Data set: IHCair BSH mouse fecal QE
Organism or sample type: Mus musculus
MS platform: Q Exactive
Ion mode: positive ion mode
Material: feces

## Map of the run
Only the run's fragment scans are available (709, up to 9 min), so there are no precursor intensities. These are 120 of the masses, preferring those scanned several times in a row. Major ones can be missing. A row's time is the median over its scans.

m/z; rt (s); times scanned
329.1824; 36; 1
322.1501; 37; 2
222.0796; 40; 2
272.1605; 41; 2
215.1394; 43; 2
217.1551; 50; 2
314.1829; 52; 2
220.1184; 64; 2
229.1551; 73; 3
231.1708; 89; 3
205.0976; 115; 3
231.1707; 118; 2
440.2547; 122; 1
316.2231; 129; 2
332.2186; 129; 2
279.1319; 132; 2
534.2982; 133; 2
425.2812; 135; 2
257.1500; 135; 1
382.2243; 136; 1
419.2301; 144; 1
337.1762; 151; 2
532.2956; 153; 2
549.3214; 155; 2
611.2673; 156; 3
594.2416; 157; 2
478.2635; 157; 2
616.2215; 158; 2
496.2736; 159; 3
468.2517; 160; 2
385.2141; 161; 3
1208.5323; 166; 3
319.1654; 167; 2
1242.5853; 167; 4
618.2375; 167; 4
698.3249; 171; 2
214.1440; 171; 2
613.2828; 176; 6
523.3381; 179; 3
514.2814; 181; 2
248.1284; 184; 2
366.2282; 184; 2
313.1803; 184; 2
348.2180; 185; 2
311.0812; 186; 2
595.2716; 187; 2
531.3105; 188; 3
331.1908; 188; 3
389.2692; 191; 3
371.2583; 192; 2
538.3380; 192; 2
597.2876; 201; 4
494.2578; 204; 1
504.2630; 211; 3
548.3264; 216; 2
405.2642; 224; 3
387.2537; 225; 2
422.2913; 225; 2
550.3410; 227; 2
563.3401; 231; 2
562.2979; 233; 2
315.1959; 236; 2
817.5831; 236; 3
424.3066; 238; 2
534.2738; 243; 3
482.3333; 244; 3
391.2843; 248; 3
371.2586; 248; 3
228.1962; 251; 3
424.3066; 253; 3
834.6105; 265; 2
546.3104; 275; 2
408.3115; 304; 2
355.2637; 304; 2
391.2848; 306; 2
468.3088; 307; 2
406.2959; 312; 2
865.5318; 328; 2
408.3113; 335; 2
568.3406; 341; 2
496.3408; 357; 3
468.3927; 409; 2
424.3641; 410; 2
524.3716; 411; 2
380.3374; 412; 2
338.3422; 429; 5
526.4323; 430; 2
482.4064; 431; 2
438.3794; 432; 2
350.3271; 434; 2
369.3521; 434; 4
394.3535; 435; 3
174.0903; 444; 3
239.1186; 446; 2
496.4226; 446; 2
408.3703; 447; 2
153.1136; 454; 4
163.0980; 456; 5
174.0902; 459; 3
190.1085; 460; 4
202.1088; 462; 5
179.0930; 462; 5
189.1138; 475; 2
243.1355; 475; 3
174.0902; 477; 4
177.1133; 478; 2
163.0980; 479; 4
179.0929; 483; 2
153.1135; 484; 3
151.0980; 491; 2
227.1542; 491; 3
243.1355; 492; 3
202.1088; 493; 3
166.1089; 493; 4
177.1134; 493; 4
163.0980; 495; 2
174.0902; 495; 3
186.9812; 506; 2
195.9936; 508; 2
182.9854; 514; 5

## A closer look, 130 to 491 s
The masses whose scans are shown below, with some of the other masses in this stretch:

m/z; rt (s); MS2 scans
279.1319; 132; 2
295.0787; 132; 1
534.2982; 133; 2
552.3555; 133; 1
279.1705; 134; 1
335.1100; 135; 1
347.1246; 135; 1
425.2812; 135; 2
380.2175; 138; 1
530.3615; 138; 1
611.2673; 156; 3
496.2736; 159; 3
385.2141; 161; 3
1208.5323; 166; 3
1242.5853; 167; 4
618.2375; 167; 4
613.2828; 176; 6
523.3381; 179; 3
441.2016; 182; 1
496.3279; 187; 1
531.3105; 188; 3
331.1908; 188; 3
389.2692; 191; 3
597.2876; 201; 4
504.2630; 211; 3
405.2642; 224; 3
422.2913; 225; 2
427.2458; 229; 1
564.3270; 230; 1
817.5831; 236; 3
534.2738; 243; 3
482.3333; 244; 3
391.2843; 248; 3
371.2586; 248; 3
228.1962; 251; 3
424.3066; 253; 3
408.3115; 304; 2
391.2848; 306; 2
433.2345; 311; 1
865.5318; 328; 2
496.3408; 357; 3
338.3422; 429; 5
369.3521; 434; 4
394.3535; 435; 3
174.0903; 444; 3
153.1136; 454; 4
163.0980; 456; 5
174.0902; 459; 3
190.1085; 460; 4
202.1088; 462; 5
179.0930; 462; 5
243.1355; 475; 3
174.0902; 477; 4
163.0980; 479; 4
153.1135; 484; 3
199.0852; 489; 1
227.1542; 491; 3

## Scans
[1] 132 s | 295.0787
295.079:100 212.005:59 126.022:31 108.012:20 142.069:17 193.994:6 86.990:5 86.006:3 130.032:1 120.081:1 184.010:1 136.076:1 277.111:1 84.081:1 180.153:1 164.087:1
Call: [M+H]+ of C10H18N2O4S2; best candidate, uncertain: CCC(C)C1=NC(C(=O)NCCS(=O)(=O)O)CS1. Confidence 0.50.
Peaks:
- 86.006 C3H4NS+
- 86.990 C3H3OS+
- 108.012 C2H6NO2S+
- 126.022 C2H8NO3S+
- 142.069 C7H12NS+
- 193.994 C5H8NO3S2+
- 212.005 C5H10NO4S2+
- 295.079 C10H19N2O4S2+ (precursor)
Chance of each structure for C10H18N2O4S2 [M+H]+:
- CCC(C)C1=NC(C(=O)NCCS(=O)(=O)O)CS1 0.50
- other 0.50

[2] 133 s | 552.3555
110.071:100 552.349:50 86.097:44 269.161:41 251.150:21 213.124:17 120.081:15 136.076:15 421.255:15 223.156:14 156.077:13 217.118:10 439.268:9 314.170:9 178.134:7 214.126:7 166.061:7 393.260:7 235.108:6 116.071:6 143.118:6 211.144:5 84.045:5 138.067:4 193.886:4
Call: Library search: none. Formula: undetermined. Low-mass fragments fit 156.077 C6H10N3O2+, 143.118 C7H15N2O+, 136.076 C8H10NO+, 120.081 C8H10N+, 116.071 C5H10NO2+, 110.071 C5H8N3+, 86.097 C5H12N+. Commonly read as 136.076 (tyrosine immonium), 120.081 (phenylalanine immonium), 110.071 (histidine immonium), though other structures fit.

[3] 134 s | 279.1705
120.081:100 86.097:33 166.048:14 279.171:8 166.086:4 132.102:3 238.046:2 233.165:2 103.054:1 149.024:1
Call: [M+H]+ of C15H22N2O3; a weak lead is H-Phe-Leu-OH, CC(C)CC(NC(=O)C(N)Cc1ccccc1)C(=O)O or something close to it. Confidence 0.54. Likely class: Carboxylic acids and derivatives.
Peaks:
- 86.097 C5H12N+
- 120.081 C8H10N+
- 279.171 C15H23N2O3+ (precursor)

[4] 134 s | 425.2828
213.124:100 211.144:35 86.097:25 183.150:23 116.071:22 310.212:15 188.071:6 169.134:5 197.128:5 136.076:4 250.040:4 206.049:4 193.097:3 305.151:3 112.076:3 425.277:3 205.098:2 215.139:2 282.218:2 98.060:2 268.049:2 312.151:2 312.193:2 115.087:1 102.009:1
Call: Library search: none. Candidate ion formulas, none certain: C23H41N2O3S+, score 0.08. Low-mass fragments fit 169.134 C9H17N2O+, 116.071 C5H10NO2+, 86.097 C5H12N+. Commonly read as 86.097 (leucine or isoleucine immonium), though other structures fit.

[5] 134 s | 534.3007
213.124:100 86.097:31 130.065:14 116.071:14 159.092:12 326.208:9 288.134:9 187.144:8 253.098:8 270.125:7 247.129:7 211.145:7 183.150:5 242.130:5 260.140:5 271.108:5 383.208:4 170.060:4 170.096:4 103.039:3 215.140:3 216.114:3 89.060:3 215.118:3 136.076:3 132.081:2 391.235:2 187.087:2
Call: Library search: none. Candidate ion formulas, none certain: C28H44N3O5S+, score 0.17. Low-mass fragments fit 159.092 C10H11N2+, 130.065 C9H8N+, 116.071 C5H10NO2+, 86.097 C5H12N+. Commonly read as 86.097 (leucine or isoleucine immonium), though other structures fit.

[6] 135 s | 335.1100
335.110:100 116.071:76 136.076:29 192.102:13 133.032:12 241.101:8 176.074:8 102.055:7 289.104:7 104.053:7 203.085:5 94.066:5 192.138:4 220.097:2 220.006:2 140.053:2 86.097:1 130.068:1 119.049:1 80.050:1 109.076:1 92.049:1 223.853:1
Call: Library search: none. Candidate ion formulas, none certain: C13H23N2O4S2+, score 0.83. If right, neutral C13H22N2O4S2, [M+H]+. If C13H23N2O4S2+: assigned ions: 289.104 C12H21N2O2S2+, 241.101 C11H17N2O2S+, 203.085 C8H15N2O2S+, 192.138 C12H18NO+, 192.102 C11H14NO2+, 176.074 C7H14NO2S+, 136.076 C8H10NO+, 133.032 C5H9O2S+, 116.071 C5H10NO2+, 104.053 C4H10NS+, 102.055 C4H8NO2+, 94.066 C6H8N+.

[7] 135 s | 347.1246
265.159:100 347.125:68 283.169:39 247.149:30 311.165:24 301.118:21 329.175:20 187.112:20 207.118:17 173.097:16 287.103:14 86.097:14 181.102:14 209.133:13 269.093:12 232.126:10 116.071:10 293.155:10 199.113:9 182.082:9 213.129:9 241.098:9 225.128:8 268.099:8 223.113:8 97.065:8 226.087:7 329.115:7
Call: Likely calcium adduct ion: CaC13H25NO7+. Confidence 0.51.

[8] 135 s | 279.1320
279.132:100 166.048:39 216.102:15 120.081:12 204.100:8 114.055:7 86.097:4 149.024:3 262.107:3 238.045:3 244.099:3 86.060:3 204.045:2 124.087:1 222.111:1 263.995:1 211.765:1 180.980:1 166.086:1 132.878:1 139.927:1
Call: Likely formula C12H20N2O4 ([M+Na]+, ion C12H20N2NaO4+). Confidence 0.89. Likely class: Carboxylic acids and derivatives. Another ion of the same compound would help confirm this.
Peaks:
- 86.060 C4H8NO+
- 86.097 C5H12N+
- 114.055 C5H8NO2+
- 120.081 C8H10N+
- 149.024 C8H5O3+
- 166.048 C6H9NNaO3+
- 204.100 C10H15NNaO2+
- 279.132 C12H20N2NaO4+ (precursor)

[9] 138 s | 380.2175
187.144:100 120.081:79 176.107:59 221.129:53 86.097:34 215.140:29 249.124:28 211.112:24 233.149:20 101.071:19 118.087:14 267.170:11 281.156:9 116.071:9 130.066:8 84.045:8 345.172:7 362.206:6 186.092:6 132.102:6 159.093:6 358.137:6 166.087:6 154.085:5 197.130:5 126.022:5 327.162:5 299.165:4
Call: Ion formula probably C19H30N3O5+. Another ion of the same compound would help confirm this. Confidence 0.51.
Peaks:
- 84.045 C4H6NO+
- 86.097 C5H12N+
- 101.071 C4H9N2O+
- 116.071 C5H10NO2+
- 118.087 C5H12NO2+
- 120.081 C8H10N+
- 130.066 C9H8N+
- 132.102 C6H14NO2+
- 159.093 C10H11N2+
- 166.087 C9H12NO2+
- 176.107 C11H14NO+
- 186.092 C12H12NO+
- 187.144 C9H19N2O2+
- 197.130 C10H17N2O2+
- 215.140 C10H19N2O3+
- 221.129 C12H17N2O2+
- 233.149 C10H21N2O4+
- 249.124 C13H17N2O3+
- 267.170 C14H23N2O3+

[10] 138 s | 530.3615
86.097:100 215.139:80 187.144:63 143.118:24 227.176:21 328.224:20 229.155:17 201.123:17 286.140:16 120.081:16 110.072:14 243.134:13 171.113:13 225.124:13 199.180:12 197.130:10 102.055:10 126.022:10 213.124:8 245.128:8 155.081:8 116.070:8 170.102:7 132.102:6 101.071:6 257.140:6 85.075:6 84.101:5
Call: Ion formula probably C30H48N3O5+. This spectrum alone may not be enough to confirm it. Confidence 0.58.
Peaks:
- 86.097 C5H12N+
- 101.071 C4H9N2O+
- 102.055 C4H8NO2+
- 110.072 C5H8N3+
- 116.070 C5H10NO2+
- 120.081 C8H10N+
- 132.102 C6H14NO2+
- 143.118 C7H15N2O+
- 155.081 C7H11N2O2+
- 171.113 C8H15N2O2+
- 187.144 C9H19N2O2+
- 197.130 C10H17N2O2+
- 199.180 C11H23N2O+
- 201.123 C9H17N2O3+
- 213.124 C10H17N2O3+
- 215.139 C10H19N2O3+
- 225.124 C11H17N2O3+
- 227.176 C12H23N2O2+
- 229.155 C11H21N2O3+
- 243.134 C11H19N2O4+
- 257.140 C13H21O5+
- 286.140 C12H20N3O5+
- 328.224 C16H30N3O4+

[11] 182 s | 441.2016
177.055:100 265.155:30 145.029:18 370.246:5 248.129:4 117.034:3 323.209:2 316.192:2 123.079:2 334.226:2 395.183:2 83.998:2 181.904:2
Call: Likely Diferuloyl putrescine, COc1cc(C=CC(=O)NCCCCNC(=O)C=Cc2ccc(O)c(OC)c2)ccc1O (C24H28N2O6, [M+H]+). Confidence 0.84. Likely class: Cinnamic acids and derivatives.
Peaks:
- 145.029 C9H5O2+
- 177.055 C10H9O3+ feruloyl acylium
- 248.129 C14H18NO3+ (*CCCCNC(=O)C=Cc1ccc(O)c(OC)c1)
- 265.155 C14H21N2O3+ (*NCCCCNC(=O)C=Cc1ccc(O)c(OC)c1)
Chance of each structure for C24H28N2O6 [M+H]+:
- Diferuloyl putrescine, COc1cc(C=CC(=O)NCCCCNC(=O)C=Cc2ccc(O)c(OC)c2)ccc1O 0.84
- other 0.16

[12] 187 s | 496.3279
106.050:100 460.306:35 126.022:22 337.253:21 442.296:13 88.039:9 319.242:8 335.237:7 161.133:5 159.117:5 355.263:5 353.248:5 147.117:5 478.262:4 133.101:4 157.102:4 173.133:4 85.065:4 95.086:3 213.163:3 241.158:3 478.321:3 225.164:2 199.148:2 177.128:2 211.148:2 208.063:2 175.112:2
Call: Likely Ser-CA, CC(CCC(=O)NC(CO)C(=O)O)C1CCC2C3C(O)CC4CC(O)CCC4(C)C3CC(O)C12C or a close isomer (C27H45NO7, [M+H]+). Confidence 0.89. Likely class: Steroids and steroid derivatives.
Peaks:
- 88.039 C3H6NO2+
- 106.050 C3H8NO3+
- 133.101 C10H13+
- 147.117 C11H15+
- 159.117 C12H15+
- 161.133 C12H17+
- 319.242 C24H31+
- 335.237 C24H31O+
- 337.253 C24H33O+
- 353.248 C24H33O2+
- 355.263 C24H35O2+
- 442.296 C27H40NO4+
- 460.306 C27H42NO5+

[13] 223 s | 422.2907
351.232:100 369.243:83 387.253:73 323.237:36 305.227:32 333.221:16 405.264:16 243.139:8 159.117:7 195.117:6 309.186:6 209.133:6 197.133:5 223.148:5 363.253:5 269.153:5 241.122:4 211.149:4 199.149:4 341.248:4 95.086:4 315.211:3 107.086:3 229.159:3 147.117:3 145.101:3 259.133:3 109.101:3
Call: [M+NH4]+ of C24H36O5; a weak lead is 3a-7,12-diketo-cholanic-acid, CC(CCC(=O)O)C1CCC2C3C(=O)CC4CC(O)CCC4(C)C3CC(=O)C12C or something close to it. Confidence 0.69. Likely class: Steroids and steroid derivatives.
Peaks:
- 159.117 C12H15+
- 195.117 C15H15+
- 197.133 C15H17+
- 209.133 C16H17+
- 211.149 C16H19+
- 223.148 C17H19+
- 305.227 C23H29+
- 309.186 C21H25O2+
- 323.237 C23H31O+
- 333.221 C24H29O+
- 351.232 C24H31O2+
- 363.253 C22H35O4+
- 369.243 C24H33O3+
- 387.253 C24H35O4+
- 405.264 C24H37O5+
Chance of each structure for C24H36O5 [M+NH4]+:
- 3a-7,12-diketo-cholanic-acid, CC(CCC(=O)O)C1CCC2C3C(=O)CC4CC(O)CCC4(C)C3CC(=O)C12C 0.46
- other 0.54

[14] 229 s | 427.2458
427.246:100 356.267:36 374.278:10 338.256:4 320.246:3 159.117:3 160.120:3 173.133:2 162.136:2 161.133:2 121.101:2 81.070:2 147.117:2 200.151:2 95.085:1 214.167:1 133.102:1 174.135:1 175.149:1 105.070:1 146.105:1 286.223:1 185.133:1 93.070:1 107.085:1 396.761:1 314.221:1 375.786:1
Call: Elutes with scan 13, and the two masses fit one molecule, C24H36O5, as [M+NH4]+ there and [M+Na]+ here. That would make the ion C24H36NaO5+.

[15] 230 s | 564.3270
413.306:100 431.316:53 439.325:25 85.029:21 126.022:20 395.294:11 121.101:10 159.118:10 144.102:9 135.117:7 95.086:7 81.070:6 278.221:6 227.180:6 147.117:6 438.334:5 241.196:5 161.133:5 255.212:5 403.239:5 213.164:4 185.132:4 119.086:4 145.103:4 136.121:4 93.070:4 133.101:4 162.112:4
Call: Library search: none. Formula: undetermined. Low-mass fragments fit 161.133 C12H17+, 159.118 C12H15+, 147.117 C11H15+, 144.102 C7H14NO2+, 135.117 C10H15+, 121.101 C9H13+, 95.086 C7H11+, 85.029 C4H5O2+, 81.070 C6H9+.

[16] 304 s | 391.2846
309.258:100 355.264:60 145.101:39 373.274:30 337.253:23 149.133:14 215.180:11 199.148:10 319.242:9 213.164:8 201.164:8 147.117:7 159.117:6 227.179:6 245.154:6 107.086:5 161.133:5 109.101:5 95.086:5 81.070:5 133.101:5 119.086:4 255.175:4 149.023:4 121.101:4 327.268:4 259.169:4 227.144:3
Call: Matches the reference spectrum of 12-Ketolithocholic acid. Formula C24H38O4, ion [M+H]+, structure CC(CCC(=O)O)C1CCC2C3CCC4CC(O)CCC4(C)C3CC(=O)C12C. Belongs to Steroids and steroid derivatives.
Peaks:
- 81.070 C6H9+
- 95.086 C7H11+
- 107.086 C8H11+
- 109.101 C8H13+
- 119.086 C9H11+
- 121.101 C9H13+
- 133.101 C10H13+
- 145.101 C11H13+
- 147.117 C11H15+
- 149.133 C11H17+
- 159.117 C12H15+
- 161.133 C12H17+
- 199.148 C15H19+
- 201.164 C15H21+
- 213.164 C16H21+
- 215.180 C16H23+
- 227.179 C17H23+
- 245.154 C16H21O2+
- 259.169 C17H23O2+
- 309.258 C23H33+
- 319.242 C24H31+
- 327.268 C23H35O+
- 337.253 C24H33O+
- 355.264 C24H35O2+
- 373.274 C24H37O3+

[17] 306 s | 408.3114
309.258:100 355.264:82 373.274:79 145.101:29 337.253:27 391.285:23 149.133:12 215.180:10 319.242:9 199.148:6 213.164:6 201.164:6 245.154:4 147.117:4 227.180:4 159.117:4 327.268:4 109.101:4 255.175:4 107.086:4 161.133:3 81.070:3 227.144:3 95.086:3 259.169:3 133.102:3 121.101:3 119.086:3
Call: Elutes with scan 16, and together they fit one molecule, C24H38O4, as [M+H]+ there and [M+NH4]+ here. Without that clue: [M+NH4]+ of C24H38O4; a weak lead is 7alpha-hydroxy-3-oxo-5beta-cholan-24-oate, CC(CCC(=O)O)C1CCC2C3C(O)CC4CC(=O)CCC4(C)C3CCC12C or something close to it. Confidence 0.64. Likely class: Steroids and steroid derivatives.
Peaks:
- 145.101 C11H13+
- 147.117 C11H15+
- 149.133 C11H17+
- 159.117 C12H15+
- 199.148 C15H19+
- 201.164 C15H21+
- 213.164 C16H21+
- 215.180 C16H23+
- 309.258 C23H33+
- 319.242 C24H31+
- 327.268 C23H35O+
- 337.253 C24H33O+
- 355.264 C24H35O2+
- 373.274 C24H37O3+
- 391.285 C24H39O4+

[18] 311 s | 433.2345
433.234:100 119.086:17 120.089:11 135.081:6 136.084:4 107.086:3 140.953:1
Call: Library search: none. Candidate ion formulas, none certain: C23H33N2O6+, score 0.34. Low-mass fragments fit 135.081 C9H11O+, 119.086 C9H11+, 107.086 C8H11+.

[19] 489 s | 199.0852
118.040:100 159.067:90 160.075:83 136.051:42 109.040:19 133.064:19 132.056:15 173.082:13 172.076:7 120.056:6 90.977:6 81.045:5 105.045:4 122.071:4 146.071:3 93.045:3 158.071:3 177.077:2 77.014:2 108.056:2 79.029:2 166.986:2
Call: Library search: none. Formula: undetermined. Low-mass fragments fit 159.067 C8H7N4+, 132.056 C7H6N3+, 109.040 C5H5N2O+, 81.045 C4H5N2+.

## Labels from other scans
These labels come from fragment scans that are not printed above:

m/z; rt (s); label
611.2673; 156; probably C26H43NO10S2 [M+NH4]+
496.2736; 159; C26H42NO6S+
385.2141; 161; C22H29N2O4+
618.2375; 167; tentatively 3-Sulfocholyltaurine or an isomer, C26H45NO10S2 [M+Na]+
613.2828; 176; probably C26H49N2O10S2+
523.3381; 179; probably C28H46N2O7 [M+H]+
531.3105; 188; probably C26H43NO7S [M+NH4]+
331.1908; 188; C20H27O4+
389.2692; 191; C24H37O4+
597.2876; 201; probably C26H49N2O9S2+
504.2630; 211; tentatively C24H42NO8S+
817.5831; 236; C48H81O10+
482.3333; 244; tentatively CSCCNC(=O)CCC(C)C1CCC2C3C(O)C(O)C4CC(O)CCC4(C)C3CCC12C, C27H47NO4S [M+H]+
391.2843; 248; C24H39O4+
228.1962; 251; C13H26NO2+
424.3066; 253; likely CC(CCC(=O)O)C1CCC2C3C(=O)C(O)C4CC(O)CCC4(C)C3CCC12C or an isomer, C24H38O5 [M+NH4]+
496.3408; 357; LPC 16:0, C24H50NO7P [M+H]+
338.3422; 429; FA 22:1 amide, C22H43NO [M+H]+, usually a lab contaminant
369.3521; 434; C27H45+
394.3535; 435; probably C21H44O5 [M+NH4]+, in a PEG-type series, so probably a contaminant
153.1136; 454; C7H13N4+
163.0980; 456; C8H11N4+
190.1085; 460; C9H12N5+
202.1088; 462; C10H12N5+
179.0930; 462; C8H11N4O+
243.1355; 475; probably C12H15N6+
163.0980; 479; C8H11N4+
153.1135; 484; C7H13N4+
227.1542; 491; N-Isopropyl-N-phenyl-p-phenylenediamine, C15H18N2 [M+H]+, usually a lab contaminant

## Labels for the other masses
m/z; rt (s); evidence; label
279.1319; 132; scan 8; probably C12H20N2O4 [M+Na]+
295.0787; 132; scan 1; tentatively CCC(C)C1=NC(C(=O)NCCS(=O)(=O)O)CS1, C10H18N2O4S2 [M+H]+
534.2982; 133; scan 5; unassigned
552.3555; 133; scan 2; unassigned
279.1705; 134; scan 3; tentatively H-Phe-Leu-OH or an isomer, C15H22N2O3 [M+H]+
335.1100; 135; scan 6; unassigned
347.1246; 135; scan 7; probably a calcium adduct ion
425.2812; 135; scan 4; unassigned
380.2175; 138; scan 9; tentatively C19H30N3O5+
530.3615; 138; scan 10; tentatively C30H48N3O5+
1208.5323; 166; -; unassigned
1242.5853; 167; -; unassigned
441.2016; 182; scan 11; likely Diferuloyl putrescine, C24H28N2O6 [M+H]+
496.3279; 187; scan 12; likely Ser-CA or an isomer, C27H45NO7 [M+H]+
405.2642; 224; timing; probably [M+H]+ of the molecule that gives 422.2913 (tentatively 3a-7,12-diketo-cholanic-acid or an isomer)
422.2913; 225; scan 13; tentatively 3a-7,12-diketo-cholanic-acid or an isomer, C24H36O5 [M+NH4]+
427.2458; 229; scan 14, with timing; probably [M+Na]+ of the molecule that gives 422.2913 (tentatively 3a-7,12-diketo-cholanic-acid or an isomer)
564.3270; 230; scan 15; unassigned
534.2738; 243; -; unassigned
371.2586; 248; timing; probably [M+H-2H2O]+ of the molecule that gives 424.3066 (C24H38O5)
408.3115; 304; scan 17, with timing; tentatively 7alpha-hydroxy-3-oxo-5beta-cholan-24-oate or an isomer, C24H38O4 [M+NH4]+, though it may just be [M+NH4]+ of the molecule that gives 391.2848 (putatively 12-Ketolithocholic acid)
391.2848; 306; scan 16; putatively 12-Ketolithocholic acid, C24H38O4 [M+H]+
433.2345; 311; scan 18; unassigned
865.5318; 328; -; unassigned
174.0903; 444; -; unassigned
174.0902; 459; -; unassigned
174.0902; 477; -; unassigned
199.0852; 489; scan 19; unassigned

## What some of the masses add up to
- At 225 s, 3 masses probably come from one molecule, tentatively 3a-7,12-diketo-cholanic-acid or an isomer (C24H36O5): 422.2913 [M+NH4]+, 405.2642 [M+H]+ and 427.2458 [M+Na]+.
- At 253 s, 2 masses probably come from one molecule, likely CC(CCC(=O)O)C1CCC2C3C(=O)C(O)C4CC(O)CCC4(C)C3CCC12C or an isomer (C24H38O5): 424.3066 [M+NH4]+ and 371.2586 [M+H-2H2O]+.